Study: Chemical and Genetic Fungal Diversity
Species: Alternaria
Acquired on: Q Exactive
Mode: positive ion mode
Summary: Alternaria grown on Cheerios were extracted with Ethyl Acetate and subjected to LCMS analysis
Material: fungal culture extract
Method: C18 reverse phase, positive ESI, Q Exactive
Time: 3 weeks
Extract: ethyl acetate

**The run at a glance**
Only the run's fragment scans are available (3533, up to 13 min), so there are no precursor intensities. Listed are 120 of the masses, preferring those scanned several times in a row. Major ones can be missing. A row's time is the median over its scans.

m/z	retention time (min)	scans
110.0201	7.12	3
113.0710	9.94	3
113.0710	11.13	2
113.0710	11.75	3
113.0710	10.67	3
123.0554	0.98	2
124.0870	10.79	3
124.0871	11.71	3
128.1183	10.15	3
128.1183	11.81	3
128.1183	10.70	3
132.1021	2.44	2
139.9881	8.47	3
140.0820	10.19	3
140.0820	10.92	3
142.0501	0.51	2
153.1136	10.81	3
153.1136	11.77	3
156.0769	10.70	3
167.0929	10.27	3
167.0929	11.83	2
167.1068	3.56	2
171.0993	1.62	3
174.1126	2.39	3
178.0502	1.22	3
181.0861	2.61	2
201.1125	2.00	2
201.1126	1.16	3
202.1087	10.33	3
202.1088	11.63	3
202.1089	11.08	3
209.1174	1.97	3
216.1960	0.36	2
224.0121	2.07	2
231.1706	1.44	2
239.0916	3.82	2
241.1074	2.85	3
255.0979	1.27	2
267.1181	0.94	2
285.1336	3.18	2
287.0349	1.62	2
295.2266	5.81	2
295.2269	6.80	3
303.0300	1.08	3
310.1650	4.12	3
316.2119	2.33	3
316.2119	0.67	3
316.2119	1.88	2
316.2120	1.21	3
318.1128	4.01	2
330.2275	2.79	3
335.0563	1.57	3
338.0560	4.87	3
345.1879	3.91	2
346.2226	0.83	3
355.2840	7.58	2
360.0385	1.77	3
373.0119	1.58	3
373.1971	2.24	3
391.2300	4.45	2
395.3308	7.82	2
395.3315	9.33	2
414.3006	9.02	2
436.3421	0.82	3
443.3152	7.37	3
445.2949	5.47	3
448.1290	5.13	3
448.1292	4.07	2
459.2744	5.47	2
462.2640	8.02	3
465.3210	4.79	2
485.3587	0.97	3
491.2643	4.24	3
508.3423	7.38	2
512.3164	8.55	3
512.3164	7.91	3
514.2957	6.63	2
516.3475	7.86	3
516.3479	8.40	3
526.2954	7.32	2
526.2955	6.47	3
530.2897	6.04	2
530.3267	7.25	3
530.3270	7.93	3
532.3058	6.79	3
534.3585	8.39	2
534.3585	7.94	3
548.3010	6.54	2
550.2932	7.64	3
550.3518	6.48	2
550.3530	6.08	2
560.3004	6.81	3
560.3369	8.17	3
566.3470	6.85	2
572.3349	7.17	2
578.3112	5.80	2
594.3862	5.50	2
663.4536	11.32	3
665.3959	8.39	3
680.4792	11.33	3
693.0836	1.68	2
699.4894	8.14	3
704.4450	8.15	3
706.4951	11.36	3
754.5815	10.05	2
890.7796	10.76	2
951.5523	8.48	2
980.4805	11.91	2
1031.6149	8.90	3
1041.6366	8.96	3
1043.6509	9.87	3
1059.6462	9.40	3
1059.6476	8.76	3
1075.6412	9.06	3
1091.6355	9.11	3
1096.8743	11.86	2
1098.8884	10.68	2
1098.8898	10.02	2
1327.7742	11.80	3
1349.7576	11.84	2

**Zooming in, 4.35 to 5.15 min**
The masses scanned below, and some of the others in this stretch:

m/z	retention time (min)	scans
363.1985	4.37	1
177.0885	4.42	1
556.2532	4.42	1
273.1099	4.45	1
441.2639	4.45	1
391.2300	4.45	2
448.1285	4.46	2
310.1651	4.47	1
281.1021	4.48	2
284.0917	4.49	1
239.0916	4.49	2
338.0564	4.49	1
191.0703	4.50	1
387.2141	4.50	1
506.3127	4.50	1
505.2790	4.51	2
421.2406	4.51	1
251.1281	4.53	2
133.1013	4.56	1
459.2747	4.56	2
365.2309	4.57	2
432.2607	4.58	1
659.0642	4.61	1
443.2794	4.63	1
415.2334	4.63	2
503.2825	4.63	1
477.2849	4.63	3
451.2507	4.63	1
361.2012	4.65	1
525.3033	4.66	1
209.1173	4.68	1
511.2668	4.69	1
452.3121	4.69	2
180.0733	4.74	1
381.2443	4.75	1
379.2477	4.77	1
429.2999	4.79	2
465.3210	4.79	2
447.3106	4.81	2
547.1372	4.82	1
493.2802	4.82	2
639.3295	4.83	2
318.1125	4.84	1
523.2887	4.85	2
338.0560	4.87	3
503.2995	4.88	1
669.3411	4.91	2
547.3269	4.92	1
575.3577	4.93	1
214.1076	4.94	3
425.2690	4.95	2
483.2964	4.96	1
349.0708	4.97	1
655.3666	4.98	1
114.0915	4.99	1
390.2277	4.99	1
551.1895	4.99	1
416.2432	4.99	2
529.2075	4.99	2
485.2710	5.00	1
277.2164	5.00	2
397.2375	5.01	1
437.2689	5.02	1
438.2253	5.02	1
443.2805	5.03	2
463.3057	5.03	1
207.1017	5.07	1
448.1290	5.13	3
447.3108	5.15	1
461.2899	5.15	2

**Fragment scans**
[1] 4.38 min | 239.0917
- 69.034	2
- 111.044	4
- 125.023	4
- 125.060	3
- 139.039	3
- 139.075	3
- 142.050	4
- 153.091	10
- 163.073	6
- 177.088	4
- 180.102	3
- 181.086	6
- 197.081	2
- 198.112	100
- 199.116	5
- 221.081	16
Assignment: C12H15O5+; most likely C12H14O5 as [M+H]+. No structure assigned. Some main peaks are unassigned, so the spectrum may be mixed.

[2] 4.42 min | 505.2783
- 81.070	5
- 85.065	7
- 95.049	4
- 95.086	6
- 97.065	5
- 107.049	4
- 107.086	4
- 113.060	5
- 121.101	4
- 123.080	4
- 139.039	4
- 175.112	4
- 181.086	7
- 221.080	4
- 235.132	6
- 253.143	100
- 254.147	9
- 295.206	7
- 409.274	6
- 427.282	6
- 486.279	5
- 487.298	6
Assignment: The ion at 253.143 would be the monomer if this is a proton-bound dimer. By mass alone: 95.086 C7H11+, 85.065 C5H9O+, 81.070 C6H9+.

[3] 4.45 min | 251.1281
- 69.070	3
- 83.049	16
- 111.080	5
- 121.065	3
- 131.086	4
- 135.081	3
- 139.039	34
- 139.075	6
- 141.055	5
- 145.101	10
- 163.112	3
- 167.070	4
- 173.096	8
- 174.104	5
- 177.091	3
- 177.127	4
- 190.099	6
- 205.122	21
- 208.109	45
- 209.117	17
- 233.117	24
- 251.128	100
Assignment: Ion formula C14H19O4+; adduct and structure open. This scan alone may not settle the call. (p = 0.97).
Peaks:
69.070 = C5H9+
83.049 = C5H7O+
111.080 = C7H11O+
121.065 = C8H9O+
131.086 = C10H11+
135.081 = C9H11O+
139.039 = C7H7O3+
139.075 = C8H11O2+
141.055 = C7H9O3+
145.101 = C11H13+
163.112 = C11H15O+
167.070 = C9H11O3+
173.096 = C12H13O+
174.104 = C12H14O+•
177.091 = C11H13O2+
177.127 = C12H17O+
190.099 = C12H14O2+•
205.122 = C13H17O2+
208.109 = C12H16O3+•
209.117 = C12H17O3+
233.117 = C14H17O3+
251.128 = C14H19O4+ (precursor)

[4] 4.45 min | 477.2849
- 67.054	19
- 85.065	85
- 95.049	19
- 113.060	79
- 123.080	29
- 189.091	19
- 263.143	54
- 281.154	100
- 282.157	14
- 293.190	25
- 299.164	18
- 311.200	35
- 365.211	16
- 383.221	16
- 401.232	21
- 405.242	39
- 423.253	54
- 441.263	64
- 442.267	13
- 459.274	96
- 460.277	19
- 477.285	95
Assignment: C27H41O7+; most likely C27H40O7 as [M+H]+. No structure assigned. (p = 0.78).
Peaks:
67.054 = C5H7+
85.065 = C5H9O+
95.049 = C6H7O+
113.060 = C6H9O2+
123.080 = C8H11O+
189.091 = C12H13O2+
299.164 = C19H23O3+
311.200 = C21H27O2+
365.211 = C24H29O3+
383.221 = C24H31O4+
401.232 = C24H33O5+
405.242 = C27H33O3+
423.253 = C27H35O4+
441.263 = C27H37O5+
459.274 = C27H39O6+
477.285 = C27H41O7+ (precursor)

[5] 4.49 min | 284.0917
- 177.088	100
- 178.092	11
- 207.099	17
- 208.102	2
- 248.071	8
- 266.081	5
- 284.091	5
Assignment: Ion formula C16H14NO4+; adduct and structure open. This scan alone may not settle the call. Some main peaks are unassigned, so the spectrum may be mixed.

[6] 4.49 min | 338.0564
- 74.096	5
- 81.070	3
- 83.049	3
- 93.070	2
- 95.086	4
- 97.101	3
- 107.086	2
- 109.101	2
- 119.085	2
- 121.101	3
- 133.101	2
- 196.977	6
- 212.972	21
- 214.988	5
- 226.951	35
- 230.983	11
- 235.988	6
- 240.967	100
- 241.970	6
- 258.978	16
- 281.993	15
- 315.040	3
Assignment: Reads as inorganic or metal-containing ion. (p = 0.80)

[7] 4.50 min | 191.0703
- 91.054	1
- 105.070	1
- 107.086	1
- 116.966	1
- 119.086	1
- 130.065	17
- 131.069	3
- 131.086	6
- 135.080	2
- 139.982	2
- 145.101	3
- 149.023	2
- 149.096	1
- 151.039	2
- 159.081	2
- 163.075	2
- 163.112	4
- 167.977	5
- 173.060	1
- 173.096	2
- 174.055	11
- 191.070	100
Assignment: Ion formula C11H11O3+; adduct and structure open. This scan alone may not settle the call.

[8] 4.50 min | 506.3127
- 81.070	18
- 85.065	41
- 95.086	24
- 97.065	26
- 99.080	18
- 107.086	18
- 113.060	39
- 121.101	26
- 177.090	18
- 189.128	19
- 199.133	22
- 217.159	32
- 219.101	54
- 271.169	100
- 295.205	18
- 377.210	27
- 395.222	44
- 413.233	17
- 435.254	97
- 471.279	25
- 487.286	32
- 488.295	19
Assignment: Tentative composition C28H44NO7+. This scan alone may not settle the call. (p = 0.73).
Peaks:
81.070 = C6H9+
85.065 = C5H9O+
95.086 = C7H11+
97.065 = C6H9O+
99.080 = C6H11O+
107.086 = C8H11+
113.060 = C6H9O2+
177.090 = C11H13O2+
189.128 = C13H17O+
199.133 = C11H19O3+
217.159 = C15H21O+
219.101 = C13H15O3+
271.169 = C18H23O2+
295.205 = C21H27O+
377.210 = C25H29O3+
395.222 = C25H31O4+
413.233 = C25H33O5+
435.254 = C28H35O4+

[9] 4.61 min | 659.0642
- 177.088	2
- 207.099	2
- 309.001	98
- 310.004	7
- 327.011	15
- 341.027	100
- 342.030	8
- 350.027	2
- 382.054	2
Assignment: Ion formula C30H20NaO16+; adduct and structure open. (p = 0.95).
Peaks:
327.011 = C14H8NaO8+
341.027 = C15H10NaO8+

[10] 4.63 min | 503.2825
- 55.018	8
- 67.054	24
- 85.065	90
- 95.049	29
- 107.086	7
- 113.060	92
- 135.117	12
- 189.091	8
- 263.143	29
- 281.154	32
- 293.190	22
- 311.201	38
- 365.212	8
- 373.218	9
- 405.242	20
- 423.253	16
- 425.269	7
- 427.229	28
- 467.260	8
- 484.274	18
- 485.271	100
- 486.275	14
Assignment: Formula candidates: C29H43O5S+ 0.47. Neutral losses: H2O to 485.271. By mass alone: 135.117 C10H15+, 113.060 C6H9O2+, 107.086 C8H11+, 95.049 C6H7O+, 85.065 C5H9O+, 67.054 C5H7+, 55.018 C3H3O+.

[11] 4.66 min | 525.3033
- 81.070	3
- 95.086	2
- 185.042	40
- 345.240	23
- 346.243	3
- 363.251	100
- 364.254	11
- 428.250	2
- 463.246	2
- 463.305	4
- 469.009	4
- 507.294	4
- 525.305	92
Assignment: C26H46NaO9+; most likely C26H46O9 as [M+Na]+. No structure assigned. (p = 0.98).
Peaks:
185.042 = C6H10NaO5+
345.240 = C20H34NaO3+
363.251 = C20H36NaO4+
507.294 = C26H44NaO8+
525.305 = C26H46NaO9+ (precursor)

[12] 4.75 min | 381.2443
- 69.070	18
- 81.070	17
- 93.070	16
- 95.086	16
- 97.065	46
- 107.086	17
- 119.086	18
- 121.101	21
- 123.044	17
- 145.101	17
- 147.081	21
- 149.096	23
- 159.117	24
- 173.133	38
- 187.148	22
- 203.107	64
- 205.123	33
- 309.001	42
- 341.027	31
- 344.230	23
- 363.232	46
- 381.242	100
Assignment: Tentative composition C25H33O3+. (p = 0.79).
Peaks:
69.070 = C5H9+
81.070 = C6H9+
93.070 = C7H9+
95.086 = C7H11+
97.065 = C6H9O+
107.086 = C8H11+
119.086 = C9H11+
123.044 = C7H7O2+
145.101 = C11H13+
147.081 = C10H11O+
149.096 = C10H13O+
159.117 = C12H15+
173.133 = C13H17+
187.148 = C14H19+
203.107 = C13H15O2+
205.123 = C13H17O2+
363.232 = C25H31O2+
381.242 = C25H33O3+ (precursor)

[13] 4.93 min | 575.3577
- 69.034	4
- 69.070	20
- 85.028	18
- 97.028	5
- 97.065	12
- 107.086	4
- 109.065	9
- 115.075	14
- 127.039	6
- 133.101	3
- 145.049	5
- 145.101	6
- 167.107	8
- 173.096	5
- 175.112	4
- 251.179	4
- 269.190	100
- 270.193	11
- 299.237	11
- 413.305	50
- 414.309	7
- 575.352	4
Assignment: Ion formula C33H51O8+; adduct and structure open. (p = 1.00). Class: Steroids and steroid derivatives.
Possible structures (probability):
8% CC1=C(CCC(C)COC2OC(CO)C(O)C(O)C2O)OC2CC3C4CCC5=CC(=O)CCC5(C)C4CCC3(C)C12 as [M+H]+
4% CC(CCC1(O)OC2CC3C4CCC5=CC(=O)CCC5(C)C4CCC3(C)C2C1C)COC1OC(CO)C(O)C(O)C1O as [M+H-H2O]+
88% none of these
Peaks:
69.070 = C5H9+
85.028 = C4H5O2+
97.028 = C5H5O2+
97.065 = C6H9O+
109.065 = C7H9O+
115.075 = C6H11O2+
127.039 = C6H7O3+
145.049 = C6H9O4+
145.101 = C11H13+
167.107 = C10H15O2+
173.096 = C12H13O+
175.112 = C12H15O+
251.179 = C19H23+
269.190 = C19H25O+
299.237 = C21H31O+
413.305 = C27H41O3+
575.352 = C33H51O8+ (precursor)

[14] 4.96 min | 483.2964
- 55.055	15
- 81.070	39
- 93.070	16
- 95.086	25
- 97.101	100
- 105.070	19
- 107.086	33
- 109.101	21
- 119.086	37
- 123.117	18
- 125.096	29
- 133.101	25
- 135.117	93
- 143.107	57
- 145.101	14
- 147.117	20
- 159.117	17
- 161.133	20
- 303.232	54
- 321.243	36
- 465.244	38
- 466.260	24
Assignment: Formula candidates: C26H43O8+ 0.22. Neutral losses: C6H10O5 to 321.243. By mass alone: 161.133 C12H17+, 159.117 C12H15+, 147.117 C11H15+, 145.101 C11H13+, 143.107 C8H15O2+, 135.117 C10H15+, 133.101 C10H13+, 125.096 C8H13O+, 123.117 C9H15+, 119.086 C9H11+, 109.101 C8H13+, 107.086 C8H11+, 105.070 C8H9+, 97.101 C7H13+, 95.086 C7H11+, 93.070 C7H9+, 81.070 C6H9+, 55.055 C4H7+.

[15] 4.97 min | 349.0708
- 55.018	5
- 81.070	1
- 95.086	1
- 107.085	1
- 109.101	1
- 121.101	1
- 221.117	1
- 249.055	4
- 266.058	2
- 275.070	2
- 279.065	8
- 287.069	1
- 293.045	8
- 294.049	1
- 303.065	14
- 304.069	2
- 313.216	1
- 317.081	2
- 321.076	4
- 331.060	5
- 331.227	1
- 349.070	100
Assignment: Ion formula C20H13O6+; adduct and structure open. (p = 1.00).
Peaks:
55.018 = C3H3O+
249.055 = C16H9O3+
266.058 = C16H10O4+•
275.070 = C18H11O3+
279.065 = C17H11O4+
293.045 = C17H9O5+
303.065 = C19H11O4+
321.076 = C19H13O5+
331.060 = C20H11O5+
349.070 = C20H13O6+ (precursor)

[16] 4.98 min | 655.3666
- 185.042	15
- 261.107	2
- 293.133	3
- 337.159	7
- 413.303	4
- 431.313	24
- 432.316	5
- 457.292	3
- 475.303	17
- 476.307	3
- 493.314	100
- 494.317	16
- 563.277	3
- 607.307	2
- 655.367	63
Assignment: C32H56NaO12+; most likely C32H56O12 as [M+Na]+. No structure assigned. (p = 0.94).
Peaks:
185.042 = C6H10NaO5+
337.159 = C25H21O+
431.313 = C25H44NaO4+
475.303 = C26H44NaO6+
493.314 = C26H46NaO7+
655.367 = C32H56NaO12+ (precursor)

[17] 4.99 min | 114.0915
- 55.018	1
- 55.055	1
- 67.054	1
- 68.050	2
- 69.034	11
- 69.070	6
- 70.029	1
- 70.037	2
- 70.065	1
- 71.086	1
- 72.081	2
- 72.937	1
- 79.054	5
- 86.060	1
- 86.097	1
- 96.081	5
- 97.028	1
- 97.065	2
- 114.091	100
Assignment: Ion formula C6H12NO+; adduct and structure open. (p = 1.00).
Peaks:
55.018 = C3H3O+
55.055 = C4H7+
67.054 = C5H7+
68.050 = C4H6N+
69.034 = C4H5O+
69.070 = C5H9+
70.029 = C3H4NO+
70.065 = C4H8N+
71.086 = C5H11+
72.081 = C4H10N+
79.054 = C6H7+
86.060 = C4H8NO+
86.097 = C5H12N+
96.081 = C6H10N+
97.065 = C6H9O+
114.091 = C6H12NO+ (precursor)

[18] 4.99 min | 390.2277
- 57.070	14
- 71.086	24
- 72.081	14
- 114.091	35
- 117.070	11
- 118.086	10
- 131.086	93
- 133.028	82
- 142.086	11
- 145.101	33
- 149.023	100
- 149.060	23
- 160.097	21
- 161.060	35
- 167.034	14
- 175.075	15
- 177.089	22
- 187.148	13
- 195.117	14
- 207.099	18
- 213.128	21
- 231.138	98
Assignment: Ion formula C22H32NO5+; adduct and structure open. (p = 1.00). Class: Naphthofurans.
Peaks:
57.070 = C4H9+
71.086 = C5H11+
72.081 = C4H10N+
114.091 = C6H12NO+
117.070 = C9H9+
118.086 = C5H12NO2+
131.086 = C10H11+
133.028 = C8H5O2+
142.086 = C7H12NO2+
145.101 = C11H13+
149.023 = C8H5O3+
149.060 = C9H9O2+
160.097 = C7H14NO3+
161.060 = C10H9O2+
167.034 = C8H7O4+
175.075 = C11H11O2+
187.148 = C14H19+
195.117 = C15H15+
213.128 = C15H17O+
231.138 = C15H19O2+

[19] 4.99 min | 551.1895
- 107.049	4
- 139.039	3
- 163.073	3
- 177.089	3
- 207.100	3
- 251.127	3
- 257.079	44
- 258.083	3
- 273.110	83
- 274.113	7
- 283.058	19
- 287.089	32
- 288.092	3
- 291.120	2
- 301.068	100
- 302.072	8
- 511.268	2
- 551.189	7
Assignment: Tentative composition C28H32NaO10+. (p = 0.59).
Peaks:
107.049 = C7H7O+
257.079 = C13H14NaO4+
273.110 = C14H18NaO4+
283.058 = C14H12NaO5+
287.089 = C14H16NaO5+
301.068 = C14H14NaO6+
551.189 = C28H32NaO10+ (precursor)

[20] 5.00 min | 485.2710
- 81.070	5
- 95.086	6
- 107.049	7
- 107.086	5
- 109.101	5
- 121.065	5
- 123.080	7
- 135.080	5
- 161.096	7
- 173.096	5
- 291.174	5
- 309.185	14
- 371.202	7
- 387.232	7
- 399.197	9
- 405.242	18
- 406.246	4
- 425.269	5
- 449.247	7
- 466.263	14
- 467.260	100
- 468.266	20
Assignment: Neutral losses: H2O to 467.260. By mass alone: 123.080 C8H11O+, 109.101 C8H13+, 107.049 C7H7O+, 95.086 C7H11+, 81.070 C6H9+.

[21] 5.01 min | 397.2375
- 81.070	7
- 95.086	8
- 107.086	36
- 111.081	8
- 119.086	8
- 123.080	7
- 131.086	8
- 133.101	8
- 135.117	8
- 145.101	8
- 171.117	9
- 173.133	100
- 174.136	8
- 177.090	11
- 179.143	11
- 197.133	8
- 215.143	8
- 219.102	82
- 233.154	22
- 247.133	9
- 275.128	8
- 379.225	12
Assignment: Ion formula C25H33O4+; adduct and structure open. (p = 1.00).
Peaks:
81.070 = C6H9+
95.086 = C7H11+
107.086 = C8H11+
111.081 = C7H11O+
119.086 = C9H11+
123.080 = C8H11O+
131.086 = C10H11+
133.101 = C10H13+
135.117 = C10H15+
145.101 = C11H13+
171.117 = C13H15+
173.133 = C13H17+
177.090 = C11H13O2+
179.143 = C12H19O+
197.133 = C15H17+
215.143 = C15H19O+
219.102 = C13H15O3+
233.154 = C15H21O2+
247.133 = C15H19O3+
275.128 = C16H19O4+

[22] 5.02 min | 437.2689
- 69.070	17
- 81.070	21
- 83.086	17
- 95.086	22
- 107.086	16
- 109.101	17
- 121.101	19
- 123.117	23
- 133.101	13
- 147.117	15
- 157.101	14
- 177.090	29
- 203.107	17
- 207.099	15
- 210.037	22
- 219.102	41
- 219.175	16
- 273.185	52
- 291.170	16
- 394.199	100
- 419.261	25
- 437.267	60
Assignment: Tentative composition C28H37O4+. Possibly formed in the source. (p = 0.88).
Peaks:
69.070 = C5H9+
81.070 = C6H9+
83.086 = C6H11+
95.086 = C7H11+
107.086 = C8H11+
109.101 = C8H13+
123.117 = C9H15+
133.101 = C10H13+
147.117 = C11H15+
157.101 = C12H13+
203.107 = C13H15O2+
219.102 = C13H15O3+
219.175 = C15H23O+
273.185 = C18H25O2+
437.267 = C28H37O4+ (precursor)

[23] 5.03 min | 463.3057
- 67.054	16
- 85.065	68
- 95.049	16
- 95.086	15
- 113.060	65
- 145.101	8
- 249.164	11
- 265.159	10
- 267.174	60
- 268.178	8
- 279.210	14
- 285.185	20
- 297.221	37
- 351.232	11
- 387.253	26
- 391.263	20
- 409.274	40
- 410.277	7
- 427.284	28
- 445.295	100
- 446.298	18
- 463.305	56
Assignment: Ion formula C27H43O6+; adduct and structure open. (p = 1.00). Class: Steroids and steroid derivatives.
Peaks:
67.054 = C5H7+
85.065 = C5H9O+
95.049 = C6H7O+
95.086 = C7H11+
113.060 = C6H9O2+
145.101 = C11H13+
249.164 = C19H21+
285.185 = C19H25O2+
297.221 = C21H29O+
351.232 = C24H31O2+
387.253 = C24H35O4+
391.263 = C27H35O2+
409.274 = C27H37O3+
427.284 = C27H39O4+
445.295 = C27H41O5+
463.305 = C27H43O6+ (precursor)

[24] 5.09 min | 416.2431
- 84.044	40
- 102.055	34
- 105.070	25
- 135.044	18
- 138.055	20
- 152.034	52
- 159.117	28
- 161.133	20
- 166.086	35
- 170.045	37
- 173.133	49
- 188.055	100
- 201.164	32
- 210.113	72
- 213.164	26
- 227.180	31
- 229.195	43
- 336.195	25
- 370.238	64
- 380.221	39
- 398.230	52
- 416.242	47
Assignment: C24H34NO5+; most likely C24H33NO5 as [M+H]+. No structure assigned. (p = 0.99).
Peaks:
84.044 = C4H6NO+
102.055 = C4H8NO2+
105.070 = C8H9+
135.044 = C8H7O2+
138.055 = C7H8NO2+
152.034 = C7H6NO3+
159.117 = C12H15+
161.133 = C12H17+
166.086 = C9H12NO2+
170.045 = C7H8NO4+
173.133 = C13H17+
188.055 = C7H10NO5+
201.164 = C15H21+
210.113 = C11H16NO3+
213.164 = C16H21+
227.180 = C17H23+
229.195 = C17H25+
336.195 = C22H26NO2+
370.238 = C23H32NO3+
380.221 = C24H30NO3+
416.242 = C24H34NO5+ (precursor)

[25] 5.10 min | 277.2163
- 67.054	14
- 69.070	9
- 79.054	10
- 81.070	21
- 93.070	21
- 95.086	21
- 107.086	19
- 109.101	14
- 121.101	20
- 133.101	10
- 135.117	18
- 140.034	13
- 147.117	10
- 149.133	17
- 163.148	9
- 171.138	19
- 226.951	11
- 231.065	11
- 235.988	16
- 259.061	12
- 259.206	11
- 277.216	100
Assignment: Ion formula C18H29O2+; adduct and structure open. (p = 1.00).
Peaks:
67.054 = C5H7+
69.070 = C5H9+
79.054 = C6H7+
81.070 = C6H9+
93.070 = C7H9+
95.086 = C7H11+
107.086 = C8H11+
109.101 = C8H13+
133.101 = C10H13+
135.117 = C10H15+
147.117 = C11H15+
149.133 = C11H17+
163.148 = C12H19+
171.138 = C10H19O2+
259.206 = C18H27O+
277.216 = C18H29O2+ (precursor)

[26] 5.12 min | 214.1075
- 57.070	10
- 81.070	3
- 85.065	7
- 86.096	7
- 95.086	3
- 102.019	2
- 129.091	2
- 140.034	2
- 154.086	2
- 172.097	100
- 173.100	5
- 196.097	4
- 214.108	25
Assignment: Ion formula C10H16NO4+; adduct and structure open. (p = 1.00).
Peaks:
57.070 = C4H9+
85.065 = C5H9O+
86.096 = C5H12N+
172.097 = C8H14NO3+
214.108 = C10H16NO4+ (precursor)

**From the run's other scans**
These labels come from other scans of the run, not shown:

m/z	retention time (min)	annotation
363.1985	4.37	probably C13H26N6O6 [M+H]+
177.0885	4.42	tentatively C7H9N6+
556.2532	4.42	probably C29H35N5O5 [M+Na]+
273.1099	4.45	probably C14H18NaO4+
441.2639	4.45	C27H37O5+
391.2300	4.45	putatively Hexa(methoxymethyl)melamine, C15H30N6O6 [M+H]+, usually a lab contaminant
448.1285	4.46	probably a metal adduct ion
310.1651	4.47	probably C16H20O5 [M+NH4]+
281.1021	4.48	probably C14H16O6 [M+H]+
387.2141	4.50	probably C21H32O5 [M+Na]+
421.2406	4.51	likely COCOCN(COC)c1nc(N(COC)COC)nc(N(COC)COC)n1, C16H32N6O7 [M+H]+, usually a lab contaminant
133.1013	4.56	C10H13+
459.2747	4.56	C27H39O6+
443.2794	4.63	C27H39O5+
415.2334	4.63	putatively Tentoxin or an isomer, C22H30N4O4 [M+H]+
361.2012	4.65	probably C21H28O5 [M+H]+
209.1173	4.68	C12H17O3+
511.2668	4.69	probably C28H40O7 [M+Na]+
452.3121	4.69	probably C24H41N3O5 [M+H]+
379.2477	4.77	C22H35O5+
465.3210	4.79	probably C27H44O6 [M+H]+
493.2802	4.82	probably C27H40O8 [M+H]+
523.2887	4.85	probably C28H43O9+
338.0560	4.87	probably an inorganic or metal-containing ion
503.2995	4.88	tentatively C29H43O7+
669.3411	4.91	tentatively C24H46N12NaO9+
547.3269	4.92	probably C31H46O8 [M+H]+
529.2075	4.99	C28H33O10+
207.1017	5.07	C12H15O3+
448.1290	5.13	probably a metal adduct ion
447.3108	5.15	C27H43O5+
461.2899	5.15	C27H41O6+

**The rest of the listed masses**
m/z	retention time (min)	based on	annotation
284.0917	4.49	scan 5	probably C16H14NO4+ (the spectrum may be mixed)
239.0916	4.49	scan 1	probably C12H14O5 [M+H]+ (the spectrum may be mixed)
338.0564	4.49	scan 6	probably an inorganic or metal-containing ion
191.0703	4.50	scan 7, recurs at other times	probably C11H11O3+ (perhaps background, or a peak's tail)
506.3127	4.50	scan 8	tentatively C28H44NO7+
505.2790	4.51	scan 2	no label
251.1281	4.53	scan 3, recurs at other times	probably C14H19O4+ (perhaps background, or a peak's tail)
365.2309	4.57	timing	probably [M+H]+ of the molecule that gives 387.2141 (C21H32O5)
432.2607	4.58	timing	probably [M+NH4]+ of the molecule that gives 415.2334 (putatively Tentoxin or an isomer)
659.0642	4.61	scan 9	C30H20NaO16+
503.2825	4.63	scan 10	no label
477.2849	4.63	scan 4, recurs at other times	probably C27H40O7 [M+H]+ (perhaps background, or a peak's tail)
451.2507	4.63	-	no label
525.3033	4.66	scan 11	probably C26H46O9 [M+Na]+
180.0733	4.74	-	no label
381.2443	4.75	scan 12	tentatively C25H33O3+
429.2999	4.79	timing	probably [M+H-2H2O]+ of the molecule that gives 465.3210 (C27H44O6)
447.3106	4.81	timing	probably [M+H-H2O]+ of the molecule that gives 465.3210 (C27H44O6)
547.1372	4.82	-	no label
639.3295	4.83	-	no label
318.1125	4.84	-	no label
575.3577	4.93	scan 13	C33H51O8+
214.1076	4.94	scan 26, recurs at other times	C10H16NO4+ (perhaps background, or a peak's tail)
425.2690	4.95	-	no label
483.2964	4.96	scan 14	no label
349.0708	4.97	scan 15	C20H13O6+
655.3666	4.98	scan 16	probably C32H56O12 [M+Na]+
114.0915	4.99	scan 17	C6H12NO+
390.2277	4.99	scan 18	C22H32NO5+
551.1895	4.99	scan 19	tentatively C28H32NaO10+
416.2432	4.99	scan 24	probably C24H33NO5 [M+H]+
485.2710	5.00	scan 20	no label
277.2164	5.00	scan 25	C18H29O2+
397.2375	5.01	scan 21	C25H33O4+
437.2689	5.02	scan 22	tentatively C28H37O4+
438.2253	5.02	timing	probably [M+Na]+ of the molecule that gives 416.2432 (C24H33NO5)
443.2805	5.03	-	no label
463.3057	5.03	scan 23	C27H43O6+

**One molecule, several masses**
- At 4.50 min, 2 masses probably come from one molecule, C21H32O5: 387.2141 [M+Na]+ and 365.2309 [M+H]+.
- At 4.63 min, 2 masses probably come from one molecule, putatively Tentoxin or an isomer (C22H30N4O4): 415.2334 [M+H]+ and 432.2607 [M+NH4]+.
- At 4.79 min, 3 masses probably come from one molecule, C27H44O6: 465.3210 [M+H]+, 447.3106 [M+H-H2O]+ and 429.2999 [M+H-2H2O]+.
- At 4.99 min, 2 masses probably come from one molecule, C24H33NO5: 416.2432 [M+H]+ and 438.2253 [M+Na]+.